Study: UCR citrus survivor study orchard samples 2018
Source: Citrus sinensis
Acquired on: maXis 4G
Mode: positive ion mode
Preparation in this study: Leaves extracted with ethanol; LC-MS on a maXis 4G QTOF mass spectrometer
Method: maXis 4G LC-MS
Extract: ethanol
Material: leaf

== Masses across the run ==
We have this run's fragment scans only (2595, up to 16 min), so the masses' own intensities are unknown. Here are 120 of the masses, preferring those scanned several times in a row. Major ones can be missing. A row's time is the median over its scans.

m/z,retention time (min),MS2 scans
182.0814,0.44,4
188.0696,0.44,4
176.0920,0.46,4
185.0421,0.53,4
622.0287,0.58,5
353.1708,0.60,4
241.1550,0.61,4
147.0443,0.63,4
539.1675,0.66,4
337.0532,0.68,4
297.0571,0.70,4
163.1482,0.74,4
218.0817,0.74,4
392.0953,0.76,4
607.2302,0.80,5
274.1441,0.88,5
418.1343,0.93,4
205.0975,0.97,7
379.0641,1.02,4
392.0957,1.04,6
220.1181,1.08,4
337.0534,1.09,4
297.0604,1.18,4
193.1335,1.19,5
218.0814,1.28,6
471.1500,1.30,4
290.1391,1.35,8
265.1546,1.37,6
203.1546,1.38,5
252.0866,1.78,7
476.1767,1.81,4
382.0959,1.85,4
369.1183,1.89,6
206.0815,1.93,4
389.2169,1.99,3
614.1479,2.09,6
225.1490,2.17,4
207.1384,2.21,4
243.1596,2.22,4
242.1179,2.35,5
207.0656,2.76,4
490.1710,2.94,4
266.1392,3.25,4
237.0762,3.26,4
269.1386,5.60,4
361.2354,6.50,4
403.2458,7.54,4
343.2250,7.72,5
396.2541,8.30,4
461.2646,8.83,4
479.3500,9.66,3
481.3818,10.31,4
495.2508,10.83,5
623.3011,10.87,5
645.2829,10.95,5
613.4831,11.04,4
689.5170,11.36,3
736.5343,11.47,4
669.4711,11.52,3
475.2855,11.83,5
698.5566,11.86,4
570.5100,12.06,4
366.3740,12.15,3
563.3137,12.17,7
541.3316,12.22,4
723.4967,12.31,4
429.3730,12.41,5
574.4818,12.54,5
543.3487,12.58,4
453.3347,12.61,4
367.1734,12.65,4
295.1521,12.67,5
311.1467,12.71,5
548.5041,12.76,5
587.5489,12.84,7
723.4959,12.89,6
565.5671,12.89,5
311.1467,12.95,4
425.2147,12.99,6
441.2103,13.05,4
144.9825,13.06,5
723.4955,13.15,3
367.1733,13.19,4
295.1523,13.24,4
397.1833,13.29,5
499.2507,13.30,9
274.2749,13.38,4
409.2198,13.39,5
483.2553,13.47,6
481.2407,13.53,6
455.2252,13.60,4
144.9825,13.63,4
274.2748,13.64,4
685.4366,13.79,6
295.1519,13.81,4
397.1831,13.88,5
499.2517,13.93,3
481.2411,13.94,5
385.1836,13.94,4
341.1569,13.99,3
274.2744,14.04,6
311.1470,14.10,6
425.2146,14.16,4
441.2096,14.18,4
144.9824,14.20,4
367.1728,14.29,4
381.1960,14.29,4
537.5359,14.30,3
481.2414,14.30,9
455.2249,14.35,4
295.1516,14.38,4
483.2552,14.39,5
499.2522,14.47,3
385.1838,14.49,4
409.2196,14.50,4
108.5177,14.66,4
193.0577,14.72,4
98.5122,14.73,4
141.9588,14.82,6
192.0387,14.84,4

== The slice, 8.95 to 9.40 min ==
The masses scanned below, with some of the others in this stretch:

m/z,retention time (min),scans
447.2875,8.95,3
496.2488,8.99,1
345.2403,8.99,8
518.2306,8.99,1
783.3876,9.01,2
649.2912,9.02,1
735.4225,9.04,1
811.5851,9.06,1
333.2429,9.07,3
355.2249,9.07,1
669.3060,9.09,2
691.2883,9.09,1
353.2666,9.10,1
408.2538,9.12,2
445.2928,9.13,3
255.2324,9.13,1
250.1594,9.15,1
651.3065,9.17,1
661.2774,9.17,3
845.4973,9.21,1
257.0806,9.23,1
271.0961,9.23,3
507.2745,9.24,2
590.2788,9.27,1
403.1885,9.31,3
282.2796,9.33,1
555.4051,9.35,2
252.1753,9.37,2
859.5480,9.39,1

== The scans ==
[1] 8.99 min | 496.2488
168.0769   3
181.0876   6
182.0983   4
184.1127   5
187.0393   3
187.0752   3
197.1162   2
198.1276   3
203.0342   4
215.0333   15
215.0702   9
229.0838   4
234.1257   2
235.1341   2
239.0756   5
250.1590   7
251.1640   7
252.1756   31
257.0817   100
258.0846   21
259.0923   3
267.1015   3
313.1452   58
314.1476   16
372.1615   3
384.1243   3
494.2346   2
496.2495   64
Tentative composition C32H34NO4+. (p = 0.53).
Peak formulas, by exact mass: m/z 496.2495 C32H34NO4+ precursor; m/z 257.0817 C15H13O4+; m/z 252.1756 C18H22N+; m/z 251.1640 C15H23O3+; m/z 250.1590 C18H20N+; m/z 215.0702 C13H11O3+; m/z 215.0333 C12H7O4+; m/z 184.1127 C13H14N+

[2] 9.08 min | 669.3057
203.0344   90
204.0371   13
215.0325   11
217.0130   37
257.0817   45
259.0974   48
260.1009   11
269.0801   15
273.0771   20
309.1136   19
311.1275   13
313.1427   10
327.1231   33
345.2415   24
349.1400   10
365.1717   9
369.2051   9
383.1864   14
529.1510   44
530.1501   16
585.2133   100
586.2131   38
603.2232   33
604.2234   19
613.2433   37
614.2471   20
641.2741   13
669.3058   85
Losses from the precursor: C2H4 to 641.2741, C4H8 to 613.2433. Formula candidates: C40H45O9+ 0.31. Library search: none.

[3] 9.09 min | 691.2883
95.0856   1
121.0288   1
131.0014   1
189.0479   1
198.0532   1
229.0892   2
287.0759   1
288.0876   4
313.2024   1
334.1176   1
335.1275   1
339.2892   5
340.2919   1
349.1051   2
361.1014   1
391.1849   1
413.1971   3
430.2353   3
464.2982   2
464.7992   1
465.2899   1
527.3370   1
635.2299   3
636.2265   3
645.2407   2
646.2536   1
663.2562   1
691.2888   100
Losses from the precursor: C2H4 to 663.2562. By mass alone: 95.0856 C7H11+. No formula scored well. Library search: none.

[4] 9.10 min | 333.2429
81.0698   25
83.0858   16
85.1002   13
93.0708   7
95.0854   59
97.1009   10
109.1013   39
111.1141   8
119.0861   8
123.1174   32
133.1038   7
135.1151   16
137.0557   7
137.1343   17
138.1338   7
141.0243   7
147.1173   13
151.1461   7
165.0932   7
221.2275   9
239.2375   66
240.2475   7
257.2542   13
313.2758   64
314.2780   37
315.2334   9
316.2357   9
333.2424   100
Ion formula C21H33O3+; adduct and structure open.

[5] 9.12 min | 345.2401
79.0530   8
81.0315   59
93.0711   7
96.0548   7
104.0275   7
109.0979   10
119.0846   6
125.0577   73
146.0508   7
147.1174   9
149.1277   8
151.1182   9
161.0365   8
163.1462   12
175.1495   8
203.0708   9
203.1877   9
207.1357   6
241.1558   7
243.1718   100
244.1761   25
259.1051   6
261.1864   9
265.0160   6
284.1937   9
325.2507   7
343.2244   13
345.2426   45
C20H34NaO3+; most likely C20H34O3 as [M+Na]+. No structure assigned. (p = 0.72).
Peak formulas, by exact mass: m/z 345.2426 C20H34NaO3+ precursor; m/z 243.1718 C15H24NaO+; m/z 241.1558 C15H22NaO+; m/z 207.1357 C11H20NaO2+; m/z 147.1174 C11H15+; m/z 125.0577 C5H10NaO2+; m/z 81.0315 C3H6NaO+

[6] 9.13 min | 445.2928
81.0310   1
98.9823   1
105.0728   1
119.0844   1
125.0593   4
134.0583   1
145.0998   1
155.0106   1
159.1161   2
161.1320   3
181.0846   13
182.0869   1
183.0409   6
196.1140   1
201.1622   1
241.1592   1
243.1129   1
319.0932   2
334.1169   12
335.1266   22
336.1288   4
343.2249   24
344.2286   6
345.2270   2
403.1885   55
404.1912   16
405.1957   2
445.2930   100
C25H42NaO5+; most likely C25H42O5 as [M+Na]+. No structure assigned.

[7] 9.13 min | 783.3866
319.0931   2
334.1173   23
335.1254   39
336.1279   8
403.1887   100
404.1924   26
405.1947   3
Tentative composition C48H56NaO8+. (p = 0.86).
Peak formulas, by exact mass: m/z 403.1887 C24H28NaO4+; m/z 335.1254 C19H20NaO4+; m/z 334.1173 C19H19NaO4+•

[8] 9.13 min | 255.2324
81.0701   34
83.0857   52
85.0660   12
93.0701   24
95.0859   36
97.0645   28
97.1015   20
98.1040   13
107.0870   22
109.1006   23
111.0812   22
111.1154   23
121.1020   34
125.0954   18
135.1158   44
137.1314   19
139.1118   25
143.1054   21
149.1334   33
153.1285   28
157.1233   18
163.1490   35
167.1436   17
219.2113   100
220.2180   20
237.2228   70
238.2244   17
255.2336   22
Ion formula C16H31O2+; adduct and structure open. (p = 1.00). Likely class: Fatty Acyls.
Peak formulas, by exact mass: m/z 255.2336 C16H31O2+ precursor; m/z 219.2113 C16H27+ loss of 2 H2O; m/z 167.1436 C11H19O+ loss of C5H12O; m/z 157.1233 C9H17O2+ loss of C7H14; m/z 153.1285 C10H17O+; m/z 139.1118 C9H15O+; m/z 125.0954 C8H13O+; m/z 121.1020 C9H13+; m/z 111.0812 C7H11O+; m/z 109.1006 C8H13+; m/z 97.1015 C7H13+; m/z 97.0645 C6H9O+; m/z 95.0859 C7H11+; m/z 93.0701 C7H9+; m/z 83.0857 C6H11+; m/z 81.0701 C6H9+

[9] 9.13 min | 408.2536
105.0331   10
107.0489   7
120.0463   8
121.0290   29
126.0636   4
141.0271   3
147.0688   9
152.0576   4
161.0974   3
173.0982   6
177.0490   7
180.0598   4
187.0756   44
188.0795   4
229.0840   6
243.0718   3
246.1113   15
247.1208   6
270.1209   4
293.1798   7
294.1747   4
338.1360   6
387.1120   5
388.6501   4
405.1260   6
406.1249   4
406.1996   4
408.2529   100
Tentative composition C26H34NO3+. (p = 0.83).
Peak formulas, by exact mass: m/z 408.2529 C26H34NO3+ precursor; m/z 247.1208 C14H17NO3+•; m/z 187.0756 C12H11O2+; m/z 147.0688 C9H9NO+•; m/z 121.0290 C7H5O2+; m/z 107.0489 C7H7O+; m/z 105.0331 C7H5O+

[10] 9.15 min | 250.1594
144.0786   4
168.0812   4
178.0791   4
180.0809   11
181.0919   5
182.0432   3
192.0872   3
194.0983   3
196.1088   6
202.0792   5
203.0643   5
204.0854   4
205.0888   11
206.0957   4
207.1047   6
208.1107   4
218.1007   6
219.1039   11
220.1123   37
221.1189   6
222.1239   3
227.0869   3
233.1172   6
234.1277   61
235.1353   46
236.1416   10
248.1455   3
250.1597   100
C18H20N+; most likely C18H19N as [M+H]+. No structure assigned. (p = 0.79).
Peak formulas, by exact mass: m/z 250.1597 C18H20N+ precursor; m/z 235.1353 C17H17N+•; m/z 234.1277 C17H16N+ loss of CH4; m/z 220.1123 C16H14N+ loss of C2H6; m/z 207.1047 C15H13N+•; m/z 180.0809 C13H10N+ loss of C5H10; m/z 168.0812 C12H10N+ loss of C6H10

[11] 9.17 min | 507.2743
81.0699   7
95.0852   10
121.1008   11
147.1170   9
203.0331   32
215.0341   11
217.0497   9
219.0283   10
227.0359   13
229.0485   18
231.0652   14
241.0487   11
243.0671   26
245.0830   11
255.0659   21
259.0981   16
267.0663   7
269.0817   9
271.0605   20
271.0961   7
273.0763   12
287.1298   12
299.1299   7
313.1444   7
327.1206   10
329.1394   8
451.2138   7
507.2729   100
By mass alone: 147.1170 C11H15+, 121.1008 C9H13+, 95.0852 C7H11+, 81.0699 C6H9+. No formula scored well. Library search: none.

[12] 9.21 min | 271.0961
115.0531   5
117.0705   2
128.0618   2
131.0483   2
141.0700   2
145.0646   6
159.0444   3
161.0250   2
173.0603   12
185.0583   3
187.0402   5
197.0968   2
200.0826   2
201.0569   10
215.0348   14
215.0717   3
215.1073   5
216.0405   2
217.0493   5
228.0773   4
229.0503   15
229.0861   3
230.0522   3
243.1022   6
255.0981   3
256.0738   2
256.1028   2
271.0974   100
C16H15O4+; most likely C16H14O4 as [M+H]+. No structure assigned. (p = 0.93). Likely class: Coumarins and derivatives.
Peak formulas, by exact mass: m/z 271.0974 C16H15O4+ precursor; m/z 256.0738 C15H12O4+•; m/z 243.1022 C15H15O3+ loss of CO; m/z 229.0861 C14H13O3+ loss of C2H2O; m/z 229.0503 C13H9O4+ loss of C3H6; m/z 217.0493 C12H9O4+ loss of C4H6; m/z 215.1073 C14H15O2+ loss of C2O2; m/z 215.0348 C12H7O4+ loss of C4H8; m/z 200.0826 C13H12O2+•; m/z 197.0968 C14H13O+ loss of C2H2O3; m/z 187.0402 C11H7O3+ loss of C5H8O; m/z 173.0603 C11H9O2+ loss of C5H6O2; m/z 159.0444 C10H7O2+; m/z 145.0646 C10H9O+; m/z 141.0700 C11H9+; m/z 128.0618 C10H8+•; m/z 117.0705 C9H9+

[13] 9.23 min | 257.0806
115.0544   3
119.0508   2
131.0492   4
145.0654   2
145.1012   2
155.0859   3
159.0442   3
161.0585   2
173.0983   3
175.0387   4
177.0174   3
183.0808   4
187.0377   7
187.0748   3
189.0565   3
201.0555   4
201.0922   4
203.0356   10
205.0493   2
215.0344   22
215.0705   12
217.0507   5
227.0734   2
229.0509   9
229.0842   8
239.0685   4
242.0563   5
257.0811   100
Ion formula C15H13O4+; adduct and structure open. (p = 1.00).
Peak formulas, by exact mass: m/z 257.0811 C15H13O4+ precursor; m/z 217.0507 C12H9O4+ loss of C3H4; m/z 215.0705 C13H11O3+ loss of C2H2O; m/z 215.0344 C12H7O4+ loss of C3H6; m/z 205.0493 C11H9O4+ loss of C4H4; m/z 201.0922 C13H13O2+ loss of C2O2; m/z 201.0555 C12H9O3+ loss of C3H4O; m/z 187.0748 C12H11O2+ loss of C3H2O2; m/z 183.0808 C13H11O+ loss of C2H2O3; m/z 175.0387 C10H7O3+ loss of C5H6O; m/z 159.0442 C10H7O2+ loss of C5H6O2; m/z 155.0859 C12H11+; m/z 145.0654 C10H9O+; m/z 131.0492 C9H7O+; m/z 115.0544 C9H7+

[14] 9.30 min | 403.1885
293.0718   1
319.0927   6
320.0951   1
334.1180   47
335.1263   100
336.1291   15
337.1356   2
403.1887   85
C24H28NaO4+; most likely C24H28O4 as [M+Na]+. No structure assigned. (p = 0.98).
Ranked candidates for C24H28O4 [M+Na]+: 0.26 Ponfolin, C=CC(C)(C)Oc1c2c(c(C(C)(C)C=C)c3oc(=O)ccc13)OC(C)(C)C=C2; 0.04 Clausarin, C=CC(C)(C)c1cc2c(O)c3c(c(C(C)(C)C=C)c2oc1=O)OC(C)(C)C=C3; 0.70 none of these
Peak formulas, by exact mass: m/z 403.1887 C24H28NaO4+ precursor; m/z 335.1263 C19H20NaO4+ loss of C5H8; m/z 334.1180 C19H19NaO4+•

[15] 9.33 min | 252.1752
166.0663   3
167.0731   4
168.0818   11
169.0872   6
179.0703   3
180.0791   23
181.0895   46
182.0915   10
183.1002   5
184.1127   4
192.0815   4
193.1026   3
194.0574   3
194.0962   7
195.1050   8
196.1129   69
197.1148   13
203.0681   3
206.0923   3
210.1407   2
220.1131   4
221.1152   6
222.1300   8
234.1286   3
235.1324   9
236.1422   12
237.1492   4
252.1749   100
C18H22N+; most likely C18H21N as [M+H]+. No structure assigned. (p = 0.89).
Peak formulas, by exact mass: m/z 252.1749 C18H22N+ precursor; m/z 196.1129 C14H14N+ loss of C4H8; m/z 195.1050 C14H13N+•; m/z 194.0962 C14H12N+ loss of C4H10; m/z 184.1127 C13H14N+ loss of C5H8; m/z 181.0895 C13H11N+•; m/z 168.0818 C12H10N+ loss of C6H12; m/z 166.0663 C12H8N+ loss of C6H14

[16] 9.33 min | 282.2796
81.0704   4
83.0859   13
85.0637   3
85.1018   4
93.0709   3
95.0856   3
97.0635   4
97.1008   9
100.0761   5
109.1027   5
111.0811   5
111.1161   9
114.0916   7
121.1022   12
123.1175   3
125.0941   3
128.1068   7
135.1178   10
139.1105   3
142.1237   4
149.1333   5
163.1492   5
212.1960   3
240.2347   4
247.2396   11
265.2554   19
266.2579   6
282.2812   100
Ion formula C18H36NO+; adduct and structure open. (p = 1.00).
Peak formulas, by exact mass: m/z 282.2812 C18H36NO+ precursor; m/z 149.1333 C11H17+; m/z 142.1237 C8H16NO+; m/z 135.1178 C10H15+; m/z 128.1068 C7H14NO+; m/z 123.1175 C9H15+; m/z 121.1022 C9H13+; m/z 114.0916 C6H12NO+; m/z 111.1161 C8H15+; m/z 111.0811 C7H11O+; m/z 100.0761 C5H10NO+; m/z 97.1008 C7H13+; m/z 95.0856 C7H11+; m/z 93.0709 C7H9+; m/z 85.1018 C6H13+; m/z 83.0859 C6H11+; m/z 81.0704 C6H9+

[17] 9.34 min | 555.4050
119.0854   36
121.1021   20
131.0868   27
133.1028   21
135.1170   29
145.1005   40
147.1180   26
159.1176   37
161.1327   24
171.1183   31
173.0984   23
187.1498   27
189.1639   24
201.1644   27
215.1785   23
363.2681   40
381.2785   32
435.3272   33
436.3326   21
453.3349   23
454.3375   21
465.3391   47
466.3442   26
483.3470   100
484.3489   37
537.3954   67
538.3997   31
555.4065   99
Ion formula C35H55O5+; adduct and structure open. (p = 0.94).
Peak formulas, by exact mass: m/z 555.4065 C35H55O5+ precursor; m/z 537.3954 C35H53O4+ loss of H2O; m/z 483.3470 C31H47O4+ loss of C4H8O; m/z 466.3442 C31H46O3+•; m/z 436.3326 C30H44O2+•; m/z 435.3272 C30H43O2+; m/z 381.2785 C26H37O2+; m/z 363.2681 C26H35O+; m/z 201.1644 C15H21+; m/z 189.1639 C14H21+; m/z 161.1327 C12H17+; m/z 159.1176 C12H15+; m/z 147.1180 C11H15+; m/z 145.1005 C11H13+; m/z 135.1170 C10H15+; m/z 121.1021 C9H13+; m/z 119.0854 C9H11+

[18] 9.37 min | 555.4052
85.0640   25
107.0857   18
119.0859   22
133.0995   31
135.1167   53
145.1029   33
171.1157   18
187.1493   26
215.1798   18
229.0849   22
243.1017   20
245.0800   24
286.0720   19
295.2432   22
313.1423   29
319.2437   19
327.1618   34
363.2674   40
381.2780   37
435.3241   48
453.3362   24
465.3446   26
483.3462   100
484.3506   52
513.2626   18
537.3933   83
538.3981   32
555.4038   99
Ion formula C35H55O5+; adduct and structure open. (p = 0.92).
Peak formulas, by exact mass: m/z 555.4038 C35H55O5+ precursor; m/z 537.3933 C35H53O4+ loss of H2O; m/z 483.3462 C31H47O4+ loss of C4H8O; m/z 453.3362 C30H45O3+; m/z 381.2780 C26H37O2+; m/z 363.2674 C26H35O+; m/z 319.2437 C24H31+; m/z 295.2432 C22H31+; m/z 243.1017 C15H15O3+; m/z 215.1798 C16H23+; m/z 187.1493 C14H19+; m/z 135.1167 C10H15+; m/z 119.0859 C9H11+; m/z 107.0857 C8H11+; m/z 85.0640 C5H9O+

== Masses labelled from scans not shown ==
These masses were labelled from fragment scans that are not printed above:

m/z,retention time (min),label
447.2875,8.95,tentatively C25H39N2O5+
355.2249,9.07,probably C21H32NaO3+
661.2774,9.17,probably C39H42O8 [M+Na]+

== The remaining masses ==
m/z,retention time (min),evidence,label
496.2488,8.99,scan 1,tentatively C32H34NO4+
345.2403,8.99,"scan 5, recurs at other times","probably C20H34O3 [M+Na]+ (perhaps background, or a peak's tail)"
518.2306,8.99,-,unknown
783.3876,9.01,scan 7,tentatively C48H56NaO8+
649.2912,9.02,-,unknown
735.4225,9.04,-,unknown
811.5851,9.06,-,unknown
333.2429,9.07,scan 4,probably C21H33O3+
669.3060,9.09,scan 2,unknown
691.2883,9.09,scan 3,unknown
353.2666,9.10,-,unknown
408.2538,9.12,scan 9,tentatively C26H34NO3+
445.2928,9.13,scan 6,probably C25H42O5 [M+Na]+
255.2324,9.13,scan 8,C16H31O2+
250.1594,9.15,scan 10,probably C18H19N [M+H]+
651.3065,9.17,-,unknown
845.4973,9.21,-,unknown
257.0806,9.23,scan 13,C15H13O4+
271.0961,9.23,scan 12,probably C16H14O4 [M+H]+
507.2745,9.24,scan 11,unknown
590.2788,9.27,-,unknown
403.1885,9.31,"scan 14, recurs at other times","probably C24H28O4 [M+Na]+ (perhaps background, or a peak's tail)"
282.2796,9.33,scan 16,C18H36NO+
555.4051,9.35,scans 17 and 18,C35H55O5+
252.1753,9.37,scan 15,probably C18H21N [M+H]+
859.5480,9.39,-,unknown